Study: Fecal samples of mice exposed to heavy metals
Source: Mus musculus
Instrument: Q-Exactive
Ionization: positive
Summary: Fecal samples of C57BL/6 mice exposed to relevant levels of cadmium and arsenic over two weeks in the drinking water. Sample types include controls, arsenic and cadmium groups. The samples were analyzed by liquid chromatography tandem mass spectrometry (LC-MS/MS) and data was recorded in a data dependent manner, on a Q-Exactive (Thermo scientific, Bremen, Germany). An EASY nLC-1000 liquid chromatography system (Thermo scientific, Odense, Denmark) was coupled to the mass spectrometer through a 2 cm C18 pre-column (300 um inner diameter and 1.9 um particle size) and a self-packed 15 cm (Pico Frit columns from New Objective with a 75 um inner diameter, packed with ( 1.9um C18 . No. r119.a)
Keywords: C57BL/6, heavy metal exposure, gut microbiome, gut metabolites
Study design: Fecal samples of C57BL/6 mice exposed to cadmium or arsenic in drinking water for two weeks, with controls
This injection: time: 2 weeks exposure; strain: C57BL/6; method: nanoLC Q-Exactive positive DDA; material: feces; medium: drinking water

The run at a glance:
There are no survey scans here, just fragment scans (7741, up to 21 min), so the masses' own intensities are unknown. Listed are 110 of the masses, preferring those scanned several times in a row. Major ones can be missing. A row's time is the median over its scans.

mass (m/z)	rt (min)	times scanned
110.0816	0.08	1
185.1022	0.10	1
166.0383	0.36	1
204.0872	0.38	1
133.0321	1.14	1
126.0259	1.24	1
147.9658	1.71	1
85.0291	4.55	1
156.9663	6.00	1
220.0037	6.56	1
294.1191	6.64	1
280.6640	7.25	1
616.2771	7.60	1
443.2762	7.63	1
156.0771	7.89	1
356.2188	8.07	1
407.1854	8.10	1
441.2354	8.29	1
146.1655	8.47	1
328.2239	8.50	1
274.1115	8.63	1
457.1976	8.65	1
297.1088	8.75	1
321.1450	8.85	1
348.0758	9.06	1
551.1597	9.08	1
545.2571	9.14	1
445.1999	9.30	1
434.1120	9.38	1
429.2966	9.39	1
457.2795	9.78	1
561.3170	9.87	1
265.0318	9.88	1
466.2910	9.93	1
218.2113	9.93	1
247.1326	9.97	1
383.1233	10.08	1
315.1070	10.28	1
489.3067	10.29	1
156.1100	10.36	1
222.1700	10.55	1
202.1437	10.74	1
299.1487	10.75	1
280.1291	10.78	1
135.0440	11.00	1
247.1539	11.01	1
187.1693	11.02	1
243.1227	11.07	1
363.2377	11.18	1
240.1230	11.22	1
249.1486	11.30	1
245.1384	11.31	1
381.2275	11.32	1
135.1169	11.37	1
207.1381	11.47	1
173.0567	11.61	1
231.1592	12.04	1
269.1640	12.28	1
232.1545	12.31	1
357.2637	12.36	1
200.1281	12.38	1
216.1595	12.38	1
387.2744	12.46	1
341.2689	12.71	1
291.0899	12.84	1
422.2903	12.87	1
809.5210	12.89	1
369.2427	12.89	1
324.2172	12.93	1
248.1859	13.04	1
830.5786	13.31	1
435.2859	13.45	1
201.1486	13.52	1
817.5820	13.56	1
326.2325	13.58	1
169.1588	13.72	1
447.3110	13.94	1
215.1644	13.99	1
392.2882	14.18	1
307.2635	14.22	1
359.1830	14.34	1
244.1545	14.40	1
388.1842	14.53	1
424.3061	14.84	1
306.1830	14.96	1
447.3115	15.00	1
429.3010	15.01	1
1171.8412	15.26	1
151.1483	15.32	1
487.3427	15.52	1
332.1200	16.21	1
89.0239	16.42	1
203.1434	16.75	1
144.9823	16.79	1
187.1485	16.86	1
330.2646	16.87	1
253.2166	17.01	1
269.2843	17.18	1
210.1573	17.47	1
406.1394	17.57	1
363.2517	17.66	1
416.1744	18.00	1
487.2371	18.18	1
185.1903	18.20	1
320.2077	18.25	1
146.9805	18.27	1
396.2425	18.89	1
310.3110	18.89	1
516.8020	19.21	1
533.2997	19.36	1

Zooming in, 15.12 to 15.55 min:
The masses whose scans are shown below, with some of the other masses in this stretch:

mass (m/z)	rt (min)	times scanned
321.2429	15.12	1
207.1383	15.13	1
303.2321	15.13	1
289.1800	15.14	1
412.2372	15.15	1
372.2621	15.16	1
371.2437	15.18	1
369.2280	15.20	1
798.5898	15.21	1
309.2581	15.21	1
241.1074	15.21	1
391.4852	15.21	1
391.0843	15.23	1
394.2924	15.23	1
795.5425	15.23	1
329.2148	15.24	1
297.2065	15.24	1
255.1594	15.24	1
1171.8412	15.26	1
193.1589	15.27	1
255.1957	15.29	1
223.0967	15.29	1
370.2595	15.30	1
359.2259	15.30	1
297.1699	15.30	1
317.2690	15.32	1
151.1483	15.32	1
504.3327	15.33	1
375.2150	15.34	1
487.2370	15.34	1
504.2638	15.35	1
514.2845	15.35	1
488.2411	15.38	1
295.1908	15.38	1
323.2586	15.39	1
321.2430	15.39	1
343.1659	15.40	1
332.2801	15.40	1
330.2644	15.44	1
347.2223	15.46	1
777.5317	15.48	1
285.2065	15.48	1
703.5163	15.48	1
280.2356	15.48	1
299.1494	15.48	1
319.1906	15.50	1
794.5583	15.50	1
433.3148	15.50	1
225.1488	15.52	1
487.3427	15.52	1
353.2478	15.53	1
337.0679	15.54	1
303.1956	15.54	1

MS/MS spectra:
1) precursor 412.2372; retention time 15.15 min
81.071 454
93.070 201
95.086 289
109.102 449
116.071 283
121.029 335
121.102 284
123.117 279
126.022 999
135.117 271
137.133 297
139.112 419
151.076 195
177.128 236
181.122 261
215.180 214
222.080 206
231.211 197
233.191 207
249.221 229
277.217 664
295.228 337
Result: Small ions: 137.133 C10H17+, 135.117 C10H15+, 123.117 C9H15+, 121.102 C9H13+, 116.071 C5H10NO2+, 109.102 C8H13+, 95.086 C7H11+, 93.070 C7H9+, 81.071 C6H9+. Formula: undetermined. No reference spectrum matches.

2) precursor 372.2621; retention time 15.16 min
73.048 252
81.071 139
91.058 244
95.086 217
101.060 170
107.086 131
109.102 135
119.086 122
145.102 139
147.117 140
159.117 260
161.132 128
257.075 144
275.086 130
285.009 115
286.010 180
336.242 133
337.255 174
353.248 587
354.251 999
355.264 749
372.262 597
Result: Ion formula C24H35O3+; adduct and structure open. The selected precursor is its M+1 isotope peak.

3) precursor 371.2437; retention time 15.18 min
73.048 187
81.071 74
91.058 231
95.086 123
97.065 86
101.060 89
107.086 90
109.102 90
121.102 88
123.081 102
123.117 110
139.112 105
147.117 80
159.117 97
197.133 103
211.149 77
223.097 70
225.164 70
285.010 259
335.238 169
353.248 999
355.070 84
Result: Ion formula C20H35O6+; adduct and structure open. Another ion of the same compound would help confirm this. Much of the strong signal is not assigned to this ion.

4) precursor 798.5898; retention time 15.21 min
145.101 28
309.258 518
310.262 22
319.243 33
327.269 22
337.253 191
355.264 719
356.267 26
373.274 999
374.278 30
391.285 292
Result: [2M+NH4]+ of C24H38O4; probably 12-Ketolithocholic acid, CC(CCC(=O)O)C1CCC2C3CCC4CC(O)CCC4(C)C3CC(=O)C12C or a near isomer. Another ion of the same compound would help confirm this. Confidence 0.73.
Annotated peaks: 309.258 C23H33+ | 337.253 C24H33O+ | 355.264 C24H35O2+ | 373.274 C24H37O3+ | 391.285 C24H39O4+

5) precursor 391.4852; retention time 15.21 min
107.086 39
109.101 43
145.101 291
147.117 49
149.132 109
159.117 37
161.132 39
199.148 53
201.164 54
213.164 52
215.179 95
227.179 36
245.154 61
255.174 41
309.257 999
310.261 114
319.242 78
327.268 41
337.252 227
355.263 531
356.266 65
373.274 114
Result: Small ions: 149.132 C11H17+, 145.101 C11H13+. Formula: undetermined. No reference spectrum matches.

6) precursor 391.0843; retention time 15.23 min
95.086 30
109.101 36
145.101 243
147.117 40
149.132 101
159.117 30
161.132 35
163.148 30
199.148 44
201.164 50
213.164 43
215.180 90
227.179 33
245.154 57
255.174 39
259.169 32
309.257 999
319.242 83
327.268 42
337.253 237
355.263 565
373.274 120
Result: Small ions: 149.132 C11H17+, 145.101 C11H13+. Formula: undetermined. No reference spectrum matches.

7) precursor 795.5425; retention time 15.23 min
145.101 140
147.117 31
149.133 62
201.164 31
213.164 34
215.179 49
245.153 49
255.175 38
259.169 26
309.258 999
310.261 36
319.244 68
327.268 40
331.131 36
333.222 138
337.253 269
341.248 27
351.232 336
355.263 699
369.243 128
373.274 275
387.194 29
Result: Tentative composition C48H75O9+. Another ion of the same compound would help confirm this. Confidence 0.57.
Annotated peaks: 145.101 C11H13+ | 149.133 C11H17+ | 215.179 C16H23+ | 245.153 C16H21O2+ | 309.258 C23H33+ | 319.244 C24H31+ | 327.268 C23H35O+ | 333.222 C24H29O+ | 337.253 C24H33O+ | 351.232 C24H31O2+ | 355.263 C24H35O2+ | 369.243 C24H33O3+ | 373.274 C24H37O3+

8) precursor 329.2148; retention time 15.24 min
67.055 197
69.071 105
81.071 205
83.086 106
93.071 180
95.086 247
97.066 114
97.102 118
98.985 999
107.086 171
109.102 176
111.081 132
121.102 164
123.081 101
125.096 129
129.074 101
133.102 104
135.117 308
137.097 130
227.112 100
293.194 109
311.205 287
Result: Neutral losses: H2O to 311.205, 2 H2O to 293.194. Small ions: 135.117 C10H15+, 123.081 C8H11O+, 121.102 C9H13+, 109.102 C8H13+, 107.086 C8H11+, 97.102 C7H13+, 97.066 C6H9O+, 95.086 C7H11+, 93.071 C7H9+, 83.086 C6H11+, 81.071 C6H9+, 69.071 C5H9+, 67.055 C5H7+. Formula: undetermined. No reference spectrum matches.

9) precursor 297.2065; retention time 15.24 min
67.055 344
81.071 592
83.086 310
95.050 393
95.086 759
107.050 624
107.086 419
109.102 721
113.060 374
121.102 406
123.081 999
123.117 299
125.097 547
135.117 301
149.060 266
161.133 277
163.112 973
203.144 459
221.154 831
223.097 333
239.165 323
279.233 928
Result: Tentative composition C17H29O4+. Confidence 0.75.
Annotated peaks: 67.055 C5H7+ | 81.071 C6H9+ | 83.086 C6H11+ | 95.050 C6H7O+ | 95.086 C7H11+ | 107.050 C7H7O+ (C10H22O3 lost) | 107.086 C8H11+ (C9H18O4 lost) | 109.102 C8H13+ (C9H16O4 lost) | 113.060 C6H9O2+ (C11H20O2 lost) | 121.102 C9H13+ (C8H16O4 lost) | 123.081 C8H11O+ (C9H18O3 lost) | 123.117 C9H15+ (C8H14O4 lost) | 125.097 C8H13O+ (C9H16O3 lost) | 135.117 C10H15+ (C7H14O4 lost) | 149.060 C9H9O2+ | 161.133 C12H17+ (C5H12O4 lost) | 163.112 C11H15O+ (C6H14O3 lost) | 203.144 C14H19O+ | 221.154 C14H21O2+ (C3H8O2 lost) | 239.165 C14H23O3+ (C3H6O lost)

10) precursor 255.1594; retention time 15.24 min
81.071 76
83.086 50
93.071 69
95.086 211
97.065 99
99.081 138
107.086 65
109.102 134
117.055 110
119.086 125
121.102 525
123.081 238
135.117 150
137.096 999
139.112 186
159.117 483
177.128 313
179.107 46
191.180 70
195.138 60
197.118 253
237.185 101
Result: Ion C14H23O4+, likely [M+H]+ of C14H22O4; structure open. A better scan would help confirm this. Confidence 0.78.
Annotated peaks: 81.071 C6H9+ (C8H14O4 lost) | 83.086 C6H11+ (C8H12O4 lost) | 93.071 C7H9+ (C7H14O4 lost) | 95.086 C7H11+ (C7H12O4 lost) | 97.065 C6H9O+ (C8H14O3 lost) | 99.081 C6H11O+ (C8H12O3 lost) | 107.086 C8H11+ (C6H12O4 lost) | 109.102 C8H13+ (C6H10O4 lost) | 117.055 C5H9O3+ (C9H14O lost) | 119.086 C9H11+ (C5H12O4 lost) | 121.102 C9H13+ (C5H10O4 lost) | 123.081 C8H11O+ (C6H12O3 lost) | 135.117 C10H15+ (C4H8O4 lost) | 137.096 C9H13O+ (C5H10O3 lost) | 139.112 C9H15O+ (C5H8O3 lost) | 159.117 C12H15+ | 177.128 C12H17O+ (C2H6O3 lost) | 179.107 C11H15O2+ (C3H8O2 lost) | 195.138 C12H19O2+ (C2H4O2 lost) | 197.118 C11H17O3+ (C3H6O lost)
Structure candidates for C14H22O4 [M+H]+, most likely first: ditert-butyl (2Z,4E)-hexa-2,4-dienedioate, CC(C)(C)OC(=O)C=CC=CC(=O)OC(C)(C)C: 5% | CC(C)(C)OC(=O)C12CCC(C)(C(=O)O1)C2(C)C: 5% | not listed: 90%

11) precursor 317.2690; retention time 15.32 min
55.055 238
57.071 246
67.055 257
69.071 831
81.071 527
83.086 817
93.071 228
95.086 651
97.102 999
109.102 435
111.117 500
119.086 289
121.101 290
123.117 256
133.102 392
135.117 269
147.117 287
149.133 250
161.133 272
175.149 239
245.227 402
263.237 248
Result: [M+H]+ of C18H36O4; probably 9,10-Dihydroxystearic acid, CCCCCCCCC(O)C(O)CCCCCCCC(=O)O or a near isomer. Confidence 0.84.
Annotated peaks: 55.055 C4H7+ | 57.071 C4H9+ | 67.055 C5H7+ | 69.071 C5H9+ | 81.071 C6H9+ | 83.086 C6H11+ | 93.071 C7H9+ | 95.086 C7H11+ | 97.102 C7H13+ | 109.102 C8H13+ | 111.117 C8H15+ | 119.086 C9H11+ | 121.101 C9H13+ | 123.117 C9H15+ | 133.102 C10H13+ | 135.117 C10H15+ | 147.117 C11H15+ | 149.133 C11H17+ | 161.133 C12H17+ | 245.227 C18H29+ | 263.237 C18H31O+ (3 H2O lost)

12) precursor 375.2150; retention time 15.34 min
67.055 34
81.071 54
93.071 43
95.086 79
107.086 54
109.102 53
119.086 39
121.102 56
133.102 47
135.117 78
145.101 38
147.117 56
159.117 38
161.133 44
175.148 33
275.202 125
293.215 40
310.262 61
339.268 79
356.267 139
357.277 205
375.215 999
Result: Ion C20H32NaO5+, likely [M+Na]+ of C20H32O5; structure open. Another ion of the same compound would help confirm this. Confidence 0.89.
Annotated peaks: 67.055 C5H7+ | 81.071 C6H9+ | 93.071 C7H9+ | 95.086 C7H11+ | 107.086 C8H11+ | 109.102 C8H13+ | 119.086 C9H11+ | 121.102 C9H13+ | 133.102 C10H13+ | 135.117 C10H15+ | 145.101 C11H13+ | 147.117 C11H15+ | 159.117 C12H15+ | 161.133 C12H17+ | 175.148 C13H19+ | 275.202 C18H27O2+ (C2H5NaO3 lost) | 375.215 C20H32NaO5+ (precursor)

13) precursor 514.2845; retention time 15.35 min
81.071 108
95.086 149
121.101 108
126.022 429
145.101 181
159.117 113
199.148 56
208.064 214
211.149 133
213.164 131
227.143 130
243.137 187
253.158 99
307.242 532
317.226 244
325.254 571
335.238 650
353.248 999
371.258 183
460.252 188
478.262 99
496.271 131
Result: [M+H]+ of C26H43NO7S; probably CC(CCC(=O)NCCS(=O)(=O)O)C1CCC2C3C(O)CC4CC(O)CCC4(C)C3CC(=O)C12C or a near isomer. Confidence 0.74. Likely class: Steroids and steroid derivatives.
Annotated peaks: 81.071 C6H9+ | 95.086 C7H11+ | 121.101 C9H13+ | 126.022 C2H8NO3S+ | 145.101 C11H13+ | 159.117 C12H15+ | 199.148 C15H19+ | 208.064 C7H14NO4S+ | 211.149 C16H19+ | 213.164 C16H21+ | 227.143 C16H19O+ | 253.158 C18H21O+ | 307.242 C23H31+ | 317.226 C24H29+ | 325.254 C23H33O+ | 335.238 C24H31O+ | 353.248 C24H33O2+ | 371.258 C24H35O3+ | 460.252 C26H38NO4S+ (3 H2O lost) | 478.262 C26H40NO5S+ (2 H2O lost)
Structure candidates for C26H43NO7S [M+H]+, most likely first: CC(CCC(=O)NCCS(=O)(=O)O)C1CCC2C3C(O)CC4CC(O)CCC4(C)C3CC(=O)C12C: 17% | not listed: 83%

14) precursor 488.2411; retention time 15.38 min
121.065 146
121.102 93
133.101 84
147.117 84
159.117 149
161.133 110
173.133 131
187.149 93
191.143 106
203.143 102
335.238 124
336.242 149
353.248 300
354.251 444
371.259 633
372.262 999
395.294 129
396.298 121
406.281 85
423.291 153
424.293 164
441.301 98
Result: Small ions: 173.133 C13H17+, 161.133 C12H17+, 159.117 C12H15+, 147.117 C11H15+, 133.101 C10H13+, 121.102 C9H13+. Formula: undetermined. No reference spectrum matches.

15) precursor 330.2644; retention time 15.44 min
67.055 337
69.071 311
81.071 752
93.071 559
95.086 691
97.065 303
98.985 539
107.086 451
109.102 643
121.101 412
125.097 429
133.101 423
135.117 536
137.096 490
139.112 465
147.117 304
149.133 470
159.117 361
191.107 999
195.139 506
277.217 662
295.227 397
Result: Ion C18H36NO4+, likely [M+NH4]+ of C18H32O4; structure open. Confidence 0.94.
Annotated peaks: 67.055 C5H7+ | 69.071 C5H9+ | 81.071 C6H9+ | 93.071 C7H9+ | 95.086 C7H11+ | 97.065 C6H9O+ | 107.086 C8H11+ | 109.102 C8H13+ | 121.101 C9H13+ | 125.097 C8H13O+ | 133.101 C10H13+ | 135.117 C10H15+ | 137.096 C9H13O+ | 139.112 C9H15O+ (C9H21NO3 lost) | 147.117 C11H15+ | 149.133 C11H17+ | 159.117 C12H15+ | 277.217 C18H29O2+ (2 H2O + NH3 lost) | 295.227 C18H31O3+ (H2O + NH3 lost)

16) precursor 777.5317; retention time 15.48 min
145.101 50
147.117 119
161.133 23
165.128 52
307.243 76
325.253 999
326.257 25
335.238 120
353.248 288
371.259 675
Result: Tentative composition C48H73O8+. Confidence 0.90.
Annotated peaks: 145.101 C11H13+ | 147.117 C11H15+ | 165.128 C11H17O+ | 307.243 C23H31+ | 325.253 C23H33O+ | 335.238 C24H31O+ | 353.248 C24H33O2+ | 371.259 C24H35O3+

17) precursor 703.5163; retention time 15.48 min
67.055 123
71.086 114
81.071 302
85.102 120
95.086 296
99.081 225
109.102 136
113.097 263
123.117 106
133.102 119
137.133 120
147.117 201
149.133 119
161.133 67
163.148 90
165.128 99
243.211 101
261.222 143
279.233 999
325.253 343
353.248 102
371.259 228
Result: Tentative formulas, best first: C42H71O8+ 0.63. The first would be C42H70O8 as [M+H]+. If C42H71O8+: assigned ions: 371.259 C24H35O3+, 353.248 C24H33O2+, 325.253 C23H33O+, 279.233 C18H31O2+, 261.222 C18H29O+, 243.211 C18H27+, 165.128 C11H17O+, 163.148 C12H19+, 161.133 C12H17+, 149.133 C11H17+, 147.117 C11H15+, 137.133 C10H17+, 133.102 C10H13+, 123.117 C9H15+, 113.097 C7H13O+, 109.102 C8H13+, 99.081 C6H11O+, 95.086 C7H11+, 85.102 C6H13+, 81.071 C6H9+, 71.086 C5H11+, 67.055 C5H7+. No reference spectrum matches.

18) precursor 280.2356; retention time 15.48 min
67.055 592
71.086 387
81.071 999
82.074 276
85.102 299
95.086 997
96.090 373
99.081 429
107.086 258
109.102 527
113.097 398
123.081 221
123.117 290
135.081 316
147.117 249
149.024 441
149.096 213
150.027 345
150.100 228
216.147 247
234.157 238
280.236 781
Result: Tentative composition C18H31O2+. The selected precursor is its M+1 isotope peak. Confidence 0.81.

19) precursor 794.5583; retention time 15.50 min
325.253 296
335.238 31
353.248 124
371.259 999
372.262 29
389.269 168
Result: Tentatively 3,12-Diketocholanic acid, CC(CCC(=O)O)C1CCC2C3CCC4CC(=O)CCC4(C)C3CC(=O)C12C (C24H36O4, [2M+NH4]+). Another ion of the same compound would help confirm this. Confidence 0.64.
Annotated peaks: 325.253 C23H33O+ | 353.248 C24H33O2+ | 371.259 C24H35O3+ | 389.269 C24H37O4+

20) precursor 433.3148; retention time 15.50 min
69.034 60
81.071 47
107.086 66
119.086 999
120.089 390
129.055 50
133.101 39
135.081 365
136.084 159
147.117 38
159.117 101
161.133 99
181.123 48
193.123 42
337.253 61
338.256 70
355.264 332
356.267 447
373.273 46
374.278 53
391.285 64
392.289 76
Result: Ion formula C26H42NO4+; adduct and structure open. The selected precursor is its M+1 isotope peak. Confidence 0.97.

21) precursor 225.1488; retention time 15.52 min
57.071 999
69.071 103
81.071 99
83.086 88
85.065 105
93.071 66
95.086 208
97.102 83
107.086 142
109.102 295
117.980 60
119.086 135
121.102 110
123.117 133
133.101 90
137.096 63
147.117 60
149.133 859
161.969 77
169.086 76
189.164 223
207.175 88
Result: Ion C13H21O3+, likely [M+H]+ of C13H20O3; structure open. Confidence 0.75.
Annotated peaks: 57.071 C4H9+ (C9H12O3 lost) | 69.071 C5H9+ (C8H12O3 lost) | 81.071 C6H9+ (C7H12O3 lost) | 83.086 C6H11+ (C7H10O3 lost) | 85.065 C5H9O+ (C8H12O2 lost) | 93.071 C7H9+ (C6H12O3 lost) | 95.086 C7H11+ (C6H10O3 lost) | 97.102 C7H13+ (C6H8O3 lost) | 107.086 C8H11+ (C5H10O3 lost) | 109.102 C8H13+ (C5H8O3 lost) | 119.086 C9H11+ (C4H10O3 lost) | 121.102 C9H13+ (C4H8O3 lost) | 123.117 C9H15+ (C4H6O3 lost) | 133.101 C10H13+ (C3H8O3 lost) | 137.096 C9H13O+ (C4H8O2 lost) | 147.117 C11H15+ (C2H6O3 lost) | 149.133 C11H17+ (C2H4O3 lost) | 169.086 C9H13O3+ (C4H8 lost)

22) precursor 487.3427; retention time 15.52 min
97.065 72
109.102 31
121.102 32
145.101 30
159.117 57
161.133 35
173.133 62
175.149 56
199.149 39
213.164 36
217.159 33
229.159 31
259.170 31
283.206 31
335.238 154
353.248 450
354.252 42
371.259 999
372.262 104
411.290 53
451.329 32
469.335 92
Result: Ion C30H47O5+, likely [M+H]+ of C30H46O5; structure open. Confidence 0.71.
Annotated peaks: 97.065 C6H9O+ | 159.117 C12H15+ | 173.133 C13H17+ | 175.149 C13H19+ | 353.248 C24H33O2+ (C6H14O3 lost) | 371.259 C24H35O3+ (C6H12O2 lost) | 411.290 C27H39O3+ (C3H8O2 lost) | 469.335 C30H45O4+ (H2O lost)

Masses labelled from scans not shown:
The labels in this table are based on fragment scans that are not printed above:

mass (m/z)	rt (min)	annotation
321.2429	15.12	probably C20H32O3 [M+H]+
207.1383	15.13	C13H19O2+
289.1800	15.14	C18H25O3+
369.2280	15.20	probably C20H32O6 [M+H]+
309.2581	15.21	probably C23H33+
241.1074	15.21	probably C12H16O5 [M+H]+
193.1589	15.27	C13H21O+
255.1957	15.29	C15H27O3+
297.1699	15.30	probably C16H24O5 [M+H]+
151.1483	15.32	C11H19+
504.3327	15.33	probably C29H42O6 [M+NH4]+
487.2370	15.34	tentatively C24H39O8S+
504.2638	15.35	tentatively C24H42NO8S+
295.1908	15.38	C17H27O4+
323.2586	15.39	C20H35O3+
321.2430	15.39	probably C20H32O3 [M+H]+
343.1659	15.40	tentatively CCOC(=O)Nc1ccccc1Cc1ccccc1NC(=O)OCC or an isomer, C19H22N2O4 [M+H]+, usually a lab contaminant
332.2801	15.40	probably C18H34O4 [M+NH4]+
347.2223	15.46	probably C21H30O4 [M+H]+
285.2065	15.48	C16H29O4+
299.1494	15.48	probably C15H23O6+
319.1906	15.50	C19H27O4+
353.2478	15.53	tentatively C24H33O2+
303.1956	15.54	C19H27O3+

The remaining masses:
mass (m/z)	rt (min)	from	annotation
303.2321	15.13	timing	probably [M+H-H2O]+ of the molecule that gives 321.2429 (C20H32O3)
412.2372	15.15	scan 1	unknown
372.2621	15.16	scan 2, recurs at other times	perhaps an isotope peak of C24H35O3+ (perhaps background, or a peak's tail)
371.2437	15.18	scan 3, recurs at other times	probably C20H35O6+ (the spectrum may be mixed) (perhaps background, or a peak's tail)
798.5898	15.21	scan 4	likely 12-Ketolithocholic acid or an isomer, C24H38O4 [2M+NH4]+
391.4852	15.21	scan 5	unknown
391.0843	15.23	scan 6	unknown
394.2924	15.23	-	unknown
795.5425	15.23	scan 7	tentatively C48H75O9+
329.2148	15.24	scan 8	unknown
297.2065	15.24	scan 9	tentatively C17H29O4+
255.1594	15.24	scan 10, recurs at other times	probably C14H22O4 [M+H]+ (perhaps background, or a peak's tail)
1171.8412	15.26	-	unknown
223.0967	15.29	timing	probably [M+H-H2O]+ of the molecule that gives 241.1074 (C12H16O5)
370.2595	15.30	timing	probably [M+NH4]+ of the molecule that gives 375.2150 (C20H32O5)
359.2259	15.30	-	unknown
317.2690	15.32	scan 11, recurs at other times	likely 9,10-Dihydroxystearic acid or an isomer, C18H36O4 [M+H]+ (perhaps background, or a peak's tail)
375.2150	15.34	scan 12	probably C20H32O5 [M+Na]+
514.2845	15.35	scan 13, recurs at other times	likely CC(CCC(=O)NCCS(=O)(=O)O)C1CCC2C3C(O)CC4CC(O)CCC4(C)C3CC(=O)C12C or an isomer, C26H43NO7S [M+H]+ (perhaps background, or a peak's tail)
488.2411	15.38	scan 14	unknown
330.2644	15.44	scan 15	probably C18H32O4 [M+NH4]+
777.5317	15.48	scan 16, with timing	probably [2M+H]+ of the molecule that gives 794.5583 (tentatively 3,12-Diketocholanic acid)
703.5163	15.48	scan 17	unknown
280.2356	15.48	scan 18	perhaps an isotope peak of C18H31O2+
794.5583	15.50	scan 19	tentatively 3,12-Diketocholanic acid, C24H36O4 [2M+NH4]+
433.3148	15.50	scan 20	perhaps an isotope peak of C26H42NO4+
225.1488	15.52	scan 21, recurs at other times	probably C13H20O3 [M+H]+ (perhaps background, or a peak's tail)
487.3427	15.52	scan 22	probably C30H46O5 [M+H]+
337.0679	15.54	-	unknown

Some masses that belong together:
- At 15.12 min, 2 masses probably come from one molecule, C20H32O3: 321.2429 [M+H]+ and 303.2321 [M+H-H2O]+.
- At 15.21 min, 2 masses probably come from one molecule, C12H16O5: 241.1074 [M+H]+ and 223.0967 [M+H-H2O]+.
- At 15.34 min, 2 masses probably come from one molecule, C20H32O5: 375.2150 [M+Na]+ and 370.2595 [M+NH4]+.
- At 15.50 min, 2 masses probably come from one molecule, tentatively 3,12-Diketocholanic acid (C24H36O4): 794.5583 [2M+NH4]+ and 777.5317 [2M+H]+.